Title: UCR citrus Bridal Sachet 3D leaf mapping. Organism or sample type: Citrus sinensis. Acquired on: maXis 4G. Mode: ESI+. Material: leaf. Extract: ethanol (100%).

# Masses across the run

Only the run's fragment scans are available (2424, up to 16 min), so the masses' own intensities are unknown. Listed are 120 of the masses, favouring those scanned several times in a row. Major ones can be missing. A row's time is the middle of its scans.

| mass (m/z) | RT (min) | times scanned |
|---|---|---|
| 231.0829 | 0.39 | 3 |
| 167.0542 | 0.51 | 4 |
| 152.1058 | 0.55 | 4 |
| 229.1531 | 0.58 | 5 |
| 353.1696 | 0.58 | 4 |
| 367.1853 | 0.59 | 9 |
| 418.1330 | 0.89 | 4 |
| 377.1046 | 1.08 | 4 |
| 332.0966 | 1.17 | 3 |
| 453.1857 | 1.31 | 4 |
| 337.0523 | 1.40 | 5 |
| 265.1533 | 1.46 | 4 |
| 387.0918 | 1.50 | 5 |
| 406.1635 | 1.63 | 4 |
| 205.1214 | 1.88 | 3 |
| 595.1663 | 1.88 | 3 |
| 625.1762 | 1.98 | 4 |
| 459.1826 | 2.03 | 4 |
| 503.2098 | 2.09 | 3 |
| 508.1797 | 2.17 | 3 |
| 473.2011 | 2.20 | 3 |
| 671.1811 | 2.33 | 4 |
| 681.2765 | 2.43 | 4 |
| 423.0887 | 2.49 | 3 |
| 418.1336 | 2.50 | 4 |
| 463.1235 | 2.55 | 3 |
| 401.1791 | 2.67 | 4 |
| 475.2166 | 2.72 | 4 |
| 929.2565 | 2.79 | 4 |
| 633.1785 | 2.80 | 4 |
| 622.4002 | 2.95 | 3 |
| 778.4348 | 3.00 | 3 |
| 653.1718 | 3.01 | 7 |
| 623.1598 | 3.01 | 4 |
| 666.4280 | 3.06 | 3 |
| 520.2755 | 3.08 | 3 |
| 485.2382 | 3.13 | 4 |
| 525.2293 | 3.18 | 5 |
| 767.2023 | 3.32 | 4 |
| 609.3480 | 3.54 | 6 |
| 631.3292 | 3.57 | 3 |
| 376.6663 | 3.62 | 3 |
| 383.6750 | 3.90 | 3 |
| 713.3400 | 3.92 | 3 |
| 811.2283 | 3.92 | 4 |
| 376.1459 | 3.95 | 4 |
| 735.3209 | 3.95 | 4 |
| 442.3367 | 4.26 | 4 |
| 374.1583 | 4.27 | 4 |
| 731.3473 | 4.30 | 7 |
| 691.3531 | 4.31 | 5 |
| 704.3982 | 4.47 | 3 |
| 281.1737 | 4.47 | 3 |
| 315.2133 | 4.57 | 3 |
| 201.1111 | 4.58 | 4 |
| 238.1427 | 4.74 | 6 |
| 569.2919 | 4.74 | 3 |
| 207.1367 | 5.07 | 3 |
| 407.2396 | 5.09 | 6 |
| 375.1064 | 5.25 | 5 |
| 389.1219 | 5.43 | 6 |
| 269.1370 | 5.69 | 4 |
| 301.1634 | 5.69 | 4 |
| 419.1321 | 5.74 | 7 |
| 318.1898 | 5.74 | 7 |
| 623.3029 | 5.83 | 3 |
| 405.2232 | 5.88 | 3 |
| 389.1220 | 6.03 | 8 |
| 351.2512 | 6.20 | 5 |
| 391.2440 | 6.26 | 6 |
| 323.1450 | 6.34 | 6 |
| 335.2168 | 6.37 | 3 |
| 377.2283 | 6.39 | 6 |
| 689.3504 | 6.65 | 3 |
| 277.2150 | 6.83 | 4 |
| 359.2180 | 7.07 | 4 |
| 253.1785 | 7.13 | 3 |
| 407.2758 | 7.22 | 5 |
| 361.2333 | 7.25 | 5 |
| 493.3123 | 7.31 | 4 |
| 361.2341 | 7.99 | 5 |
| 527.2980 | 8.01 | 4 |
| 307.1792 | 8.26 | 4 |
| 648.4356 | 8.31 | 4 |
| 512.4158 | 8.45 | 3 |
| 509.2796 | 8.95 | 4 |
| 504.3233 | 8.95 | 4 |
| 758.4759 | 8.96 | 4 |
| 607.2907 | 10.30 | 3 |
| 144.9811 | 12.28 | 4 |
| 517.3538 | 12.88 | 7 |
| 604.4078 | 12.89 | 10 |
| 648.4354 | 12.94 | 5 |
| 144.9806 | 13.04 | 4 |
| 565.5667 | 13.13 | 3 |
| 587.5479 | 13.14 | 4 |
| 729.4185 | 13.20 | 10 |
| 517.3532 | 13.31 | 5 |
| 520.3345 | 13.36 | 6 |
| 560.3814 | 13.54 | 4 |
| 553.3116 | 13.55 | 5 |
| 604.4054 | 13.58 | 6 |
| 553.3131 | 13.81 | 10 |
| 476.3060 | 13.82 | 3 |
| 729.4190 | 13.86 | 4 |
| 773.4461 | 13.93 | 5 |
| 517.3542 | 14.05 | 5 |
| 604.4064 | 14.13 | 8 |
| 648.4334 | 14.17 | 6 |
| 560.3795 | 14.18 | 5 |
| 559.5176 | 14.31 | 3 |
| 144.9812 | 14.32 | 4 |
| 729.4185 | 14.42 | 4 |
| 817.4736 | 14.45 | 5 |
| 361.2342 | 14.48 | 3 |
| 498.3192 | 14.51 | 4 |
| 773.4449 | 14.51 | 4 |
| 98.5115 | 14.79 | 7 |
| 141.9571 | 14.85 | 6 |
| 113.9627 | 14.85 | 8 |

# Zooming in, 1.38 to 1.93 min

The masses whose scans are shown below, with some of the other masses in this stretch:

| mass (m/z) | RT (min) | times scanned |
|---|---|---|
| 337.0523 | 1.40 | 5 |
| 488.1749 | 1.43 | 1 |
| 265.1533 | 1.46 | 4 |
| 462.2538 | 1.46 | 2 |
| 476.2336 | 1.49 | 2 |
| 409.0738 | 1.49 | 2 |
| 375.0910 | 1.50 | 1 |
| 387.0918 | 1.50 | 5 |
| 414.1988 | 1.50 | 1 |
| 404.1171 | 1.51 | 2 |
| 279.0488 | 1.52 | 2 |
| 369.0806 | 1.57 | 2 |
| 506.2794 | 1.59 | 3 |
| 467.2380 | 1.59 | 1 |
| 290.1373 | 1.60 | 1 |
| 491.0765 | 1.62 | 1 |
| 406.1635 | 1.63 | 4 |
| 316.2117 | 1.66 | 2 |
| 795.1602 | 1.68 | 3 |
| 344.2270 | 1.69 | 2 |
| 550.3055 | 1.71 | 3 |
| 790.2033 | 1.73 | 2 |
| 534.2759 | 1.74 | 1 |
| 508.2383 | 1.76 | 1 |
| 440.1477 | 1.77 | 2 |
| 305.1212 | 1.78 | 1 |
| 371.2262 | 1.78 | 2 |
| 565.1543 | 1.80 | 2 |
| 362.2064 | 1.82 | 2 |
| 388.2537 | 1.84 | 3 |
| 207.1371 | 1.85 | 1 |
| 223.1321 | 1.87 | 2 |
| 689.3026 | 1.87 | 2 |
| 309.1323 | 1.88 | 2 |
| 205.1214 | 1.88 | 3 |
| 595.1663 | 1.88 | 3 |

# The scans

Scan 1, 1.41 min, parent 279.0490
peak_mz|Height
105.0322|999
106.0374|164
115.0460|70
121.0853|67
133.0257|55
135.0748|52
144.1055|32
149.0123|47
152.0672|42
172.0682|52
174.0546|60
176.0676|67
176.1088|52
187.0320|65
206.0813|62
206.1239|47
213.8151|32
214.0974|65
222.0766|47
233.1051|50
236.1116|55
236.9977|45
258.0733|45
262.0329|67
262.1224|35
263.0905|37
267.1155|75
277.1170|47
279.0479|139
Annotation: Tentative composition C13H11O7+. This ion alone may not settle the call. (p = 0.69).
Peaks:
105.0322 C7H5O+ loss of C6H6O6
279.0479 C13H11O7+ precursor

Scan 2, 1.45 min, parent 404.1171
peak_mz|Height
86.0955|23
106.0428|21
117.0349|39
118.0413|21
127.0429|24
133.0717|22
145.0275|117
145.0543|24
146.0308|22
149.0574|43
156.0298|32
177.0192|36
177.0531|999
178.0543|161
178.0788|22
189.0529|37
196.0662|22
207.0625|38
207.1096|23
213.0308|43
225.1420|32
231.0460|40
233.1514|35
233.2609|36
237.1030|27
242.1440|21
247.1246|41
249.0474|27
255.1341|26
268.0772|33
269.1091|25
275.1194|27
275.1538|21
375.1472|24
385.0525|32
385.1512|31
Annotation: [M+NH4]+ of C16H18O11, probably O-Feruloylgalactaric acid, COc1cc(C=CC(=O)OC(C(=O)O)C(O)C(O)C(O)C(=O)O)ccc1O. (p = 0.76).
Chance of each structure for C16H18O11 [M+NH4]+:
O-Feruloylgalactaric acid, COc1cc(C=CC(=O)OC(C(=O)O)C(O)C(O)C(O)C(=O)O)ccc1O (0.76)
other (0.24)
Peaks:
145.0275 C9H5O2+
177.0531 C10H9O3+ feruloyl acylium

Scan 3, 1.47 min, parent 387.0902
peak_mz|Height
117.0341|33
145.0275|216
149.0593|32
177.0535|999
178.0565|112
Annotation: Appears at about the same time as scan 2, and the two masses fit one molecule, C16H18O11, as [M+NH4]+ there and [M+H]+ here. [M+H]+ of C16H18O11; best candidate, uncertain: O-Feruloylgalactaric acid, COc1cc(C=CC(=O)OC(C(=O)O)C(O)C(O)C(O)C(=O)O)ccc1O. (p = 0.50).
Chance of each structure for C16H18O11 [M+H]+:
O-Feruloylgalactaric acid, COc1cc(C=CC(=O)OC(C(=O)O)C(O)C(O)C(O)C(=O)O)ccc1O (0.50)
other (0.50)
Peaks:
145.0275 C9H5O2+
177.0535 C10H9O3+

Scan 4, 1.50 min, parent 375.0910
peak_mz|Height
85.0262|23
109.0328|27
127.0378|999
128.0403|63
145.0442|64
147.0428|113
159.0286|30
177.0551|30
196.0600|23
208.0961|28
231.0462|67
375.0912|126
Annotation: C15H19O11+; most likely C15H18O11 as [M+H]+. No structure assigned. (p = 0.77).
Chance of each structure for C15H18O11 [M+H]+:
Cc1occc(=O)c1OC1OC(COC(=O)CC(=O)O)C(O)C(O)C1O (in silico) (0.15)
other (0.85)
Peaks:
127.0378 C6H7O3+
147.0428 C9H7O2+
375.0912 C15H19O11+ precursor

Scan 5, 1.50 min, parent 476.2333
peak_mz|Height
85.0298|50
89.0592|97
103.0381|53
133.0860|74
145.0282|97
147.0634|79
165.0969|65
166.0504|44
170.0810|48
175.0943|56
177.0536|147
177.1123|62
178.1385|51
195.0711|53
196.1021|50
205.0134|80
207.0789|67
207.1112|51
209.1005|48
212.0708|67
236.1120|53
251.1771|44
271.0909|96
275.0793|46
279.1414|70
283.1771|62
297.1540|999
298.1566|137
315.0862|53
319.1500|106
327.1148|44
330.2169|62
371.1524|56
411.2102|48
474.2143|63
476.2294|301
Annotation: Tentative composition C18H38NO13+. A better scan would help confirm this. (p = 0.70).
Peaks:
89.0592 C4H9O2+
103.0381 C4H7O3+
133.0860 C6H13O3+
145.0282 C9H5O2+
147.0634 C6H11O4+
166.0504 C8H8NO3+
170.0810 C8H12NO3+
175.0943 C8H15O4+
177.0536 C10H9O3+
177.1123 C8H17O4+
207.0789 C15H11O+
209.1005 C8H17O6+
212.0708 C13H10NO2+
236.1120 C9H18NO6+
279.1414 C12H23O7+ loss of C6H15NO6
297.1540 C12H25O8+ loss of C6H13NO5
371.1524 C14H27O11+ loss of C4H11NO2
476.2294 C18H38NO13+ precursor

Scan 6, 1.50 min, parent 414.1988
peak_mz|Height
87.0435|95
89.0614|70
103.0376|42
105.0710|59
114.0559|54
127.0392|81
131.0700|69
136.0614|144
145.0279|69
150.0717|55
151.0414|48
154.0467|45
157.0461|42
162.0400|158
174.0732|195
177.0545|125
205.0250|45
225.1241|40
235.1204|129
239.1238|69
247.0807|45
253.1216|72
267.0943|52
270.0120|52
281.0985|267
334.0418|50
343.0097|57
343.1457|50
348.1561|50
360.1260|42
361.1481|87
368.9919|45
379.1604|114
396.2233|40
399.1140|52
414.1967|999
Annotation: Losses from the precursor: H2O + NH3 to 379.1604. By mass alone: 114.0559 C5H8NO2+, 103.0376 C4H7O3+, 87.0435 C4H7O2+. No formula scored well. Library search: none.

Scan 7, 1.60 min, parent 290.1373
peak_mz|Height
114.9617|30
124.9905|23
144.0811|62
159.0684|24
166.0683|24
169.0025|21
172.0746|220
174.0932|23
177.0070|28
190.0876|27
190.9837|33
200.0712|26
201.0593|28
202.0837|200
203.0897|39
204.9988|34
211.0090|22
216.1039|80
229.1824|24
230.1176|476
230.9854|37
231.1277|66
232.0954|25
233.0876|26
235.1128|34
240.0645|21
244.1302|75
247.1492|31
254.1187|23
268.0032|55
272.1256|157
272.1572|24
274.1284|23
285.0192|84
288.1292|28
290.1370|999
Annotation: C16H20NO4+; most likely C16H19NO4 as [M+H]+. No structure assigned. A better scan would help confirm this. (p = 0.77).
Chance of each structure for C16H19NO4 [M+H]+:
OC1CCC2N3CCC2(c2cc4c(cc2C3)OCO4)C1O (0.17)
other (0.83)
Peaks:
144.0811 C10H10N+ loss of C6H10O4
172.0746 C11H10NO+ loss of C5H10O3
200.0712 C12H10NO2+ loss of C4H10O2
202.0837 C12H12NO2+ loss of C4H8O2
230.1176 C14H16NO2+ loss of C2H4O2
232.0954 C13H14NO3+ loss of C3H6O
244.1302 C15H18NO2+ loss of CH2O2
254.1187 C16H16NO2+ loss of 2 H2O
272.1256 C16H18NO3+ loss of H2O
290.1370 C16H20NO4+ precursor

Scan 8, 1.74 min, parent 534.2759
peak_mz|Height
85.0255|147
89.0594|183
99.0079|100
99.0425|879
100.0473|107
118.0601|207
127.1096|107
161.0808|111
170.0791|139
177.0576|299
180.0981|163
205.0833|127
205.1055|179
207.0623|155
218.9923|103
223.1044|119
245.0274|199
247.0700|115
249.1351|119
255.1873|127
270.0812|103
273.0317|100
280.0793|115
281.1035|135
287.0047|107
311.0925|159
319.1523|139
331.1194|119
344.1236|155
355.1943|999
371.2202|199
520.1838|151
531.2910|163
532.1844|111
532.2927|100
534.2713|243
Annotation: By mass alone: 99.0079 C4H3O3+, 89.0594 C4H9O2+. Often a marker: 89.0594 (polyethylene glycol unit); isomers are possible. No formula scored well. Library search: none.

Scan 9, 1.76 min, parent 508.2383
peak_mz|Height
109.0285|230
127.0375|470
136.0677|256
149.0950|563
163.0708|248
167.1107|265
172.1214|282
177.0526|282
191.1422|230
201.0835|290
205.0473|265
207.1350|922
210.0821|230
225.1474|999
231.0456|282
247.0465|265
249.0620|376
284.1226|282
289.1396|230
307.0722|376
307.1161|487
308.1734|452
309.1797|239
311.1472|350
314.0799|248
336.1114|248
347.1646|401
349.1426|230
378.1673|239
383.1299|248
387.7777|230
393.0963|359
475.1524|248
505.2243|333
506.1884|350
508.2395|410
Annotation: Tentative composition C22H38NO12+.

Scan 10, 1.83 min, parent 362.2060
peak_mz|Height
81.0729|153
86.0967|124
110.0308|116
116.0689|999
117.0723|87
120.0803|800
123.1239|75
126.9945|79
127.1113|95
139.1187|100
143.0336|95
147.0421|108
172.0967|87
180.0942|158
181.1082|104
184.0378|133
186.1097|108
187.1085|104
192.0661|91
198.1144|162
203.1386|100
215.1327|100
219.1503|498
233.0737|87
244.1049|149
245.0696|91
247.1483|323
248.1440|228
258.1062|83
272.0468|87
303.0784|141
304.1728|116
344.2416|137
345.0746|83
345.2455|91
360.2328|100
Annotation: Tentative composition C19H28N3O4+. (p = 0.58).
Chance of each structure for C19H27N3O4 [M+H]+:
Phe-Val-Pro, CC(C)C(NC(=O)C(N)Cc1ccccc1)C(=O)N1CCCC1C(=O)O (0.19)
Val-Phe-Pro, CC(C)C(N)C(=O)NC(Cc1ccccc1)C(=O)N1CCCC1C(=O)O (0.09)
CCCC(NC(=O)C(N)Cc1ccccc1)C(=O)N1CCCC1C(=O)O (in silico) (0.04)
CCCC(N)C(=O)NC(Cc1ccccc1)C(=O)N1CCCC1C(=O)O (in silico) (0.03)
other (0.65)
Peaks:
86.0967 C5H12N+
116.0689 C5H10NO2+
120.0803 C8H10N+
127.1113 C8H15O+
143.0336 C6H7O4+
172.0967 C8H14NO3+ loss of C11H14N2O
184.0378 C11H6NO2+
187.1085 C8H15N2O3+ loss of C11H13NO
192.0661 C10H10NO3+ loss of C9H18N2O
203.1386 C9H19N2O3+ loss of C10H9NO
219.1503 C13H19N2O+ loss of C6H9NO3
244.1049 C13H14N3O2+ loss of C6H14O2
248.1440 C18H18N+

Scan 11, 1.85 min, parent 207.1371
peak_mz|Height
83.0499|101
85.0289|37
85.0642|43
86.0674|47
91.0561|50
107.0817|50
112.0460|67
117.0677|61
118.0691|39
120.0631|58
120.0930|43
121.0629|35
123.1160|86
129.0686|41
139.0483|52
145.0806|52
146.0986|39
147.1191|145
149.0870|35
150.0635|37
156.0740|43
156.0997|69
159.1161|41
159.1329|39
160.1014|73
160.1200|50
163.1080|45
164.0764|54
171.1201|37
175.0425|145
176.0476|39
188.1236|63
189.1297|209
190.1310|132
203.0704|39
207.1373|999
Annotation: Tentative composition C13H19O2+. This ion alone may not settle the call.

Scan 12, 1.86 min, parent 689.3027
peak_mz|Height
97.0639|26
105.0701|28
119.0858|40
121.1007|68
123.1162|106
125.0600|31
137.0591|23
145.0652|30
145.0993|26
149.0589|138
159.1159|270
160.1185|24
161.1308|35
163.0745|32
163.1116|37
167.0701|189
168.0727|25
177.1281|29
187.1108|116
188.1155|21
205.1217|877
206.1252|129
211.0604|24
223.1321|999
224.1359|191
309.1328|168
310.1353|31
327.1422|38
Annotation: Tentative composition C32H49O16+. (p = 0.62).
Peaks:
119.0858 C9H11+
121.1007 C9H13+
123.1162 C9H15+
149.0589 C9H9O2+
159.1159 C12H15+
167.0701 C9H11O3+
187.1108 C13H15O+
205.1217 C13H17O2+
223.1321 C13H19O3+
309.1328 C16H21O6+

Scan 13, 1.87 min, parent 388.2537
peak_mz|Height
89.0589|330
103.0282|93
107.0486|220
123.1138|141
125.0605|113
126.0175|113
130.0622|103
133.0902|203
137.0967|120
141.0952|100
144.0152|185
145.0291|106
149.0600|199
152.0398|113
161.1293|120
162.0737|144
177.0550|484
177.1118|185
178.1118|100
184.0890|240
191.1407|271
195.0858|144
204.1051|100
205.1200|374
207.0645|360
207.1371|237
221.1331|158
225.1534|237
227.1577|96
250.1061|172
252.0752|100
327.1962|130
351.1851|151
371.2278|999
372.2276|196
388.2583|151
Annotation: [M+NH4]+ of C16H34O9, probably Octaethylene glycol, OCCOCCOCCOCCOCCOCCOCCOCCO. (p = 0.85). Class: Organooxygen compounds. A better scan would help confirm this.
Chance of each structure for C16H34O9 [M+NH4]+:
Octaethylene glycol, OCCOCCOCCOCCOCCOCCOCCOCCO (0.85)
other (0.15)
Peaks:
89.0589 C4H9O2+ from *CCOCCO
107.0486 C7H7O+
125.0605 C7H9O2+
137.0967 C9H13O+
145.0291 C9H5O2+
149.0600 C9H9O2+
177.0550 C10H9O3+
177.1118 C8H17O4+ from *CCOCCOCCOCCO
191.1407 C13H19O+
195.0858 C7H15O6+
205.1200 C13H17O2+
207.1371 C13H19O2+
371.2278 C16H35O9+ loss of NH3

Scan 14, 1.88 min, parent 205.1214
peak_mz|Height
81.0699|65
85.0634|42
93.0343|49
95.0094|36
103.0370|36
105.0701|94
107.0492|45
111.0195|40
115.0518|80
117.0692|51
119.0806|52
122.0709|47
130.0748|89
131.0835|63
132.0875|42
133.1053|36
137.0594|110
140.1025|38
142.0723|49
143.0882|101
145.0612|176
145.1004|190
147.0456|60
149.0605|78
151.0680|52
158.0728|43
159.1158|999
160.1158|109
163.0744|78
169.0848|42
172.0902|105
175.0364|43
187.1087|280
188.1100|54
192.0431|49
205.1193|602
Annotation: Losses from the precursor: CH2O2 to 159.1158, C2H4O2 to 145.1004, C5H8 to 137.0594. Candidate ion formulas, none certain: C13H17O2+ 0.91. Assuming C13H17O2+: assigned product ions: 163.0744 C10H11O2+, 159.1158 C12H15+, 149.0605 C9H9O2+, 145.1004 C11H13+, 137.0594 C8H9O2+, 131.0835 C10H11+, 117.0692 C9H9+, 107.0492 C7H7O+, 105.0701 C8H9+, 93.0343 C6H5O+, 85.0634 C5H9O+, 81.0699 C6H9+. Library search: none.

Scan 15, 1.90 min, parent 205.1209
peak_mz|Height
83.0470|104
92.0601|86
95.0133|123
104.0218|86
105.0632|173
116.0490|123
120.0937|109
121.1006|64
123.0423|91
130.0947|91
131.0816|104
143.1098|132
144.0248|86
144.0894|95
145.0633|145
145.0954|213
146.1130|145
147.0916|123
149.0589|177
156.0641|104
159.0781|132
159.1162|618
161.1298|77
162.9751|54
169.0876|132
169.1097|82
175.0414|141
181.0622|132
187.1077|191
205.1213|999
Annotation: Tentative composition C13H17O2+.

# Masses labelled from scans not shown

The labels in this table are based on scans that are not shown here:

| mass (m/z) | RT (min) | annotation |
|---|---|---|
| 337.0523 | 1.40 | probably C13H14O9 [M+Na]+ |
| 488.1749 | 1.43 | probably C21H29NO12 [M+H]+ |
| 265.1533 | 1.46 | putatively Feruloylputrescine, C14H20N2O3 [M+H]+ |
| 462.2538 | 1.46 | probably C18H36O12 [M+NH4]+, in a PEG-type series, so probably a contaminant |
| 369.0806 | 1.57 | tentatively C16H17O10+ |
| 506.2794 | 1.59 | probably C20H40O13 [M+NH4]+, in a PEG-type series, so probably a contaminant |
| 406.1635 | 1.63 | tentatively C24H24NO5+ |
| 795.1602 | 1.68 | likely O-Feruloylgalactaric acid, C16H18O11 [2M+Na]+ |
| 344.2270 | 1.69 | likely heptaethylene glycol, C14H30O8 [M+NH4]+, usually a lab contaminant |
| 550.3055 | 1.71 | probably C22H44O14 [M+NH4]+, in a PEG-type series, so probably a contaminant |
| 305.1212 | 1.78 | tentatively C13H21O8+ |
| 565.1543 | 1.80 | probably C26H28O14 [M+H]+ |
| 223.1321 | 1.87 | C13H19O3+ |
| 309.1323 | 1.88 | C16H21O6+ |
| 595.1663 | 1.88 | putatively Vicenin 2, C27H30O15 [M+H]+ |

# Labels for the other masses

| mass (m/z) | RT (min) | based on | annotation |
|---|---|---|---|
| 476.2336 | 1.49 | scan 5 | tentatively C18H38NO13+, in a PEG-type series, so probably a contaminant |
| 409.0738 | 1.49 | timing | probably [M+Na]+ of the molecule that gives 404.1171 (likely O-Feruloylgalactaric acid) |
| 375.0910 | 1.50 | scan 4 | probably C15H18O11 [M+H]+ |
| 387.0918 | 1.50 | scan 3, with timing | probably [M+H]+ of the molecule that gives 404.1171 (likely O-Feruloylgalactaric acid) |
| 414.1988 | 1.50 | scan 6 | not assigned |
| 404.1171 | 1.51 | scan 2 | likely O-Feruloylgalactaric acid, C16H18O11 [M+NH4]+ |
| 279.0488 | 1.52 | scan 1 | tentatively C13H11O7+ |
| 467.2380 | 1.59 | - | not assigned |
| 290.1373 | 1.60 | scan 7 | probably C16H19NO4 [M+H]+ |
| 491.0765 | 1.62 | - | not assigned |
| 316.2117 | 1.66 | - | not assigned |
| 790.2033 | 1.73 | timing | probably [2M+NH4]+ of the molecule that gives 795.1602 (likely O-Feruloylgalactaric acid) |
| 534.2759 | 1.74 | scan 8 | not assigned |
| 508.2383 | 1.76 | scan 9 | tentatively C22H38NO12+ |
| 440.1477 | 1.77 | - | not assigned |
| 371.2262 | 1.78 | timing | probably [M+H]+ of the molecule that gives 388.2537 (likely Octaethylene glycol), usually a lab contaminant |
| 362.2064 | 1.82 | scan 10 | tentatively C19H28N3O4+ |
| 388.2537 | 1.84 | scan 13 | likely Octaethylene glycol, C16H34O9 [M+NH4]+, usually a lab contaminant |
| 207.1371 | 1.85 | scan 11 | tentatively C13H19O2+ |
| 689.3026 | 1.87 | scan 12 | tentatively C32H49O16+ |
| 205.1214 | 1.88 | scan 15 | tentatively C13H17O2+ |

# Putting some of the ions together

- At 1.51 min, 3 masses probably come from one molecule, likely O-Feruloylgalactaric acid (C16H18O11): 404.1171 [M+NH4]+, 387.0918 [M+H]+ and 409.0738 [M+Na]+.
- At 1.68 min, 2 masses probably come from one molecule, likely O-Feruloylgalactaric acid (C16H18O11): 795.1602 [2M+Na]+ and 790.2033 [2M+NH4]+.
- At 1.84 min, 2 masses probably come from one molecule, likely Octaethylene glycol (C16H34O9), usually a lab contaminant: 388.2537 [M+NH4]+ and 371.2262 [M+H]+.